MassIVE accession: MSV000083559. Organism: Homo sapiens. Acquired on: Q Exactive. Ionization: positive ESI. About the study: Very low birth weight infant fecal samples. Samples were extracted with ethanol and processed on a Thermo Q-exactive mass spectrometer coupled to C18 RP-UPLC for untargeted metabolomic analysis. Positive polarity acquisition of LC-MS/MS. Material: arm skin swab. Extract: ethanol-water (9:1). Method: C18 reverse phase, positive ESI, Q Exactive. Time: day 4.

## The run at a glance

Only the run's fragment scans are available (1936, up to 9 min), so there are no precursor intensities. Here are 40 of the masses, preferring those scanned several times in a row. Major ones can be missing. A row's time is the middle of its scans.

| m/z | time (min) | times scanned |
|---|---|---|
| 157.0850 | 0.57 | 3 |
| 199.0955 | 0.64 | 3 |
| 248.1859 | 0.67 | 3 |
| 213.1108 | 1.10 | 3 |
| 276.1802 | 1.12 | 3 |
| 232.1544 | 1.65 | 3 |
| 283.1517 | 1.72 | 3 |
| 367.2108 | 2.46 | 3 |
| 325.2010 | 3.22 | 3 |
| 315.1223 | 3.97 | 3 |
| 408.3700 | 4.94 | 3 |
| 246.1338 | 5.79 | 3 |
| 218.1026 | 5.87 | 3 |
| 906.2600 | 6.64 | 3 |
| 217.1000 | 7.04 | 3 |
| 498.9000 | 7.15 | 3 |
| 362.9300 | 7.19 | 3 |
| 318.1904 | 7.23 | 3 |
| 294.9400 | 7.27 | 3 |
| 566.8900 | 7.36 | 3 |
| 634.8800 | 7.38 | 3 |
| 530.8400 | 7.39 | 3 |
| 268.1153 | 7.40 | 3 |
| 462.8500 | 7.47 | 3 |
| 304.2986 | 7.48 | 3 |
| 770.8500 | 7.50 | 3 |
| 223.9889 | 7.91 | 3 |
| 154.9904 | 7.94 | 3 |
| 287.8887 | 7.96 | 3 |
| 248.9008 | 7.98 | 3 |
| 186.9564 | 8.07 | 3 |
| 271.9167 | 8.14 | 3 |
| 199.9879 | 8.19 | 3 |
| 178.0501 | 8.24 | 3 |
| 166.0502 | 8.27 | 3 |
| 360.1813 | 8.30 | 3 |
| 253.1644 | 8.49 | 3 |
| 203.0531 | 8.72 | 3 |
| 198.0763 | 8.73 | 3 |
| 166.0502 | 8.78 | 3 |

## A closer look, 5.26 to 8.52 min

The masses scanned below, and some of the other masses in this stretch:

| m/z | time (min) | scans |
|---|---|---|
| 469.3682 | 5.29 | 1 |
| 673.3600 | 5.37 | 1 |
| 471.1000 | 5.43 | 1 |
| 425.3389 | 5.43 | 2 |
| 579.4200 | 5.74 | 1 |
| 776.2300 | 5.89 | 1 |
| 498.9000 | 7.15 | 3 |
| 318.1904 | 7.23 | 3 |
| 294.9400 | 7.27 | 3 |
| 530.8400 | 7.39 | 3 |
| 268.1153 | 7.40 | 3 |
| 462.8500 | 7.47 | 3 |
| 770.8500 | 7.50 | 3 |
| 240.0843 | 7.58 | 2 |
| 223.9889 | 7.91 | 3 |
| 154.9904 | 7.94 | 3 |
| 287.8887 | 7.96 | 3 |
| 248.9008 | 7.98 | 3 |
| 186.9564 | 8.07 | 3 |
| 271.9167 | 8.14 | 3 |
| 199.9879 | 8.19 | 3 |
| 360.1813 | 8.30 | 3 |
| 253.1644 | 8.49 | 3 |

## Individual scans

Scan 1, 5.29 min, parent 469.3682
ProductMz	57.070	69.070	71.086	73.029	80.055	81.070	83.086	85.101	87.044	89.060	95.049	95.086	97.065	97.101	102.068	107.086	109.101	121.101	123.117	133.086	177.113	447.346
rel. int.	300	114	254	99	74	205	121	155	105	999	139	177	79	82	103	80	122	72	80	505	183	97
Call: Ion formula C31H49O3+; adduct and structure open. Another ion of the same compound would help confirm this. Confidence 0.93.
Assigned peaks:
  57.070 = C4H9+
  69.070 = C5H9+
  71.086 = C5H11+
  73.029 = C3H5O2+
  81.070 = C6H9+
  83.086 = C6H11+
  85.101 = C6H13+
  87.044 = C4H7O2+
  95.049 = C6H7O+
  95.086 = C7H11+
  97.065 = C6H9O+
  97.101 = C7H13+
  107.086 = C8H11+
  109.101 = C8H13+
  123.117 = C9H15+

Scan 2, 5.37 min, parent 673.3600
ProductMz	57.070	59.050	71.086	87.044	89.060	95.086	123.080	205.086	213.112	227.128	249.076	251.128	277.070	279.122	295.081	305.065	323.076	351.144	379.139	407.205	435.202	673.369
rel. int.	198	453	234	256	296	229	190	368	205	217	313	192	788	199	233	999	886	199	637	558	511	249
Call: Low-mass fragments fit 95.086 C7H11+, 89.060 C4H9O2+, 87.044 C4H7O2+, 71.086 C5H11+, 59.050 C3H7O+, 57.070 C4H9+. Possible markers: 89.060 (polyethylene glycol unit). Candidate ion formulas, none certain: C37H53O11+ 0.48. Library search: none.

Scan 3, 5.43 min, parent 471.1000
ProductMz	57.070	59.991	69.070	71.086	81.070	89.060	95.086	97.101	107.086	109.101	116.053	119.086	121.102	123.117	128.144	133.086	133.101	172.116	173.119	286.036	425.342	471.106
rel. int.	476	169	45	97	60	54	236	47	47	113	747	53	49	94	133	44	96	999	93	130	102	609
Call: Low-mass fragments fit 133.101 C10H13+, 128.144 C8H18N+, 123.117 C9H15+, 119.086 C9H11+, 109.101 C8H13+, 95.086 C7H11+, 89.060 C4H9O2+, 81.070 C6H9+, 71.086 C5H11+, 57.070 C4H9+. No formula scored well. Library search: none.

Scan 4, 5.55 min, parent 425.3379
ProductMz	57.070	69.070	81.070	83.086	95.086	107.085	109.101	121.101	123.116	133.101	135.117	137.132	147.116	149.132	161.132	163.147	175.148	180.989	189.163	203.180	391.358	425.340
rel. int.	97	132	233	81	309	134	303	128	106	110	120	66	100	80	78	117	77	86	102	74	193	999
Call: Level 4: C24H44N2O4 | [M+H]+.
Assigned peaks:
  57.070 = C4H9+
  69.070 = C5H9+
  81.070 = C6H9+
  83.086 = C6H11+
  95.086 = C7H11+
  107.085 = C8H11+
  109.101 = C8H13+
  123.116 = C9H15+
  133.101 = C10H13+
  135.117 = C10H15+
  137.132 = C10H17+
  147.116 = C11H15+
  149.132 = C11H17+
  161.132 = C12H17+
  163.147 = C12H19+
  175.148 = C13H19+
  189.163 = C14H21+
  203.180 = C15H23+
  425.340 = C24H45N2O4+ precursor

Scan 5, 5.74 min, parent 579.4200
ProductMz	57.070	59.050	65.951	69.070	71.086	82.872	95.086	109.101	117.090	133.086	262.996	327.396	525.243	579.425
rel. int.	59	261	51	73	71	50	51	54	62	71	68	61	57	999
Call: Low-mass fragments fit 109.101 C8H13+, 95.086 C7H11+, 71.086 C5H11+, 69.070 C5H9+, 59.050 C3H7O+, 57.070 C4H9+. No formula scored well. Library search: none.

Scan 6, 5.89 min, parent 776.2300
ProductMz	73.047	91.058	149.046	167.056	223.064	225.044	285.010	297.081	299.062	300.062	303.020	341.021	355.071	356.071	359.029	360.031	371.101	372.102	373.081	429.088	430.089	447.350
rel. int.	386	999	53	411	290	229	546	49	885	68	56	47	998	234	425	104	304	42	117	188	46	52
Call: Reads as siloxane background ion. Confidence 0.95.

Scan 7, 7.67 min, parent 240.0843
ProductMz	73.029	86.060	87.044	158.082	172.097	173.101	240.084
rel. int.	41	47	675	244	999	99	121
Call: Ion formula C9H15NNaO5+; adduct and structure open. Another ion of the same compound would help confirm this. Confidence 0.96.
Assigned peaks:
  73.029 = C3H5O2+
  86.060 = C4H8NO+
  87.044 = C4H7O2+
  158.082 = C7H12NO3+ loss of C2H3NaO2
  172.097 = C8H14NO3+ loss of CHNaO2
  240.084 = C9H15NNaO5+ precursor

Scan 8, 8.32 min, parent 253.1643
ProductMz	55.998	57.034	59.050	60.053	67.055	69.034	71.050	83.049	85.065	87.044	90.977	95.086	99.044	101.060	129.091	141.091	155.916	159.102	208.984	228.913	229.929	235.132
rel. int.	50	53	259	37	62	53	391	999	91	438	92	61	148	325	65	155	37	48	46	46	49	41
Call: Likely formula C11H24O6 ([M+H]+, ion C11H25O6+). Confidence 0.90.
Assigned peaks:
  57.034 = C3H5O+
  59.050 = C3H7O+
  67.055 = C5H7+
  69.034 = C4H5O+
  71.050 = C4H7O+
  83.049 = C5H7O+
  85.065 = C5H9O+
  87.044 = C4H7O2+
  95.086 = C7H11+
  99.044 = C5H7O2+
  101.060 = C5H9O2+
  129.091 = C7H13O2+
  141.091 = C8H13O2+
  159.102 = C8H15O3+
Ranked candidates for C11H24O6 [M+H]+:
  CC(O)COCC(CO)(CO)COCC(C)O (in silico), p=0.15
  not listed, p=0.85

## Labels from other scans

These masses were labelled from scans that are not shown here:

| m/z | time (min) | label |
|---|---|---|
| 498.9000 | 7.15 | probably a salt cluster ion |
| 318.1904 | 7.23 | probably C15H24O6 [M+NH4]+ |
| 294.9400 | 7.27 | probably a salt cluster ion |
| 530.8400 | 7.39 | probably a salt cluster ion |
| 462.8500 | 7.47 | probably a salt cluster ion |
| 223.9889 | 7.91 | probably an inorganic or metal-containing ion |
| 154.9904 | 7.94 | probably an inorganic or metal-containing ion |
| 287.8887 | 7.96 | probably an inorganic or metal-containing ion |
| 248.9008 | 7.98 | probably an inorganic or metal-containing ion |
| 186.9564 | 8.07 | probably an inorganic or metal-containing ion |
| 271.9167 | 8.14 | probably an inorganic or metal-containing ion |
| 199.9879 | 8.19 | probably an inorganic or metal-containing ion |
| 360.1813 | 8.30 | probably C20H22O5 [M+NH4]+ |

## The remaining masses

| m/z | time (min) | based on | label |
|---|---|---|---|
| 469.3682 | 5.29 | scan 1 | probably C31H49O3+ |
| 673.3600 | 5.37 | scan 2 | not assigned |
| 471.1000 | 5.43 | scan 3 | not assigned |
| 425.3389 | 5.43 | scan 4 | probably C24H44N2O4 [M+H]+ |
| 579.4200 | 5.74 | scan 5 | not assigned |
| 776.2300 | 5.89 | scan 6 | probably a siloxane background ion |
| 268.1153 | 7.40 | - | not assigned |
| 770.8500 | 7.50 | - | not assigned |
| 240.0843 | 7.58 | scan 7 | probably C9H15NNaO5+ |
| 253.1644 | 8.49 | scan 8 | probably C11H24O6 [M+H]+ |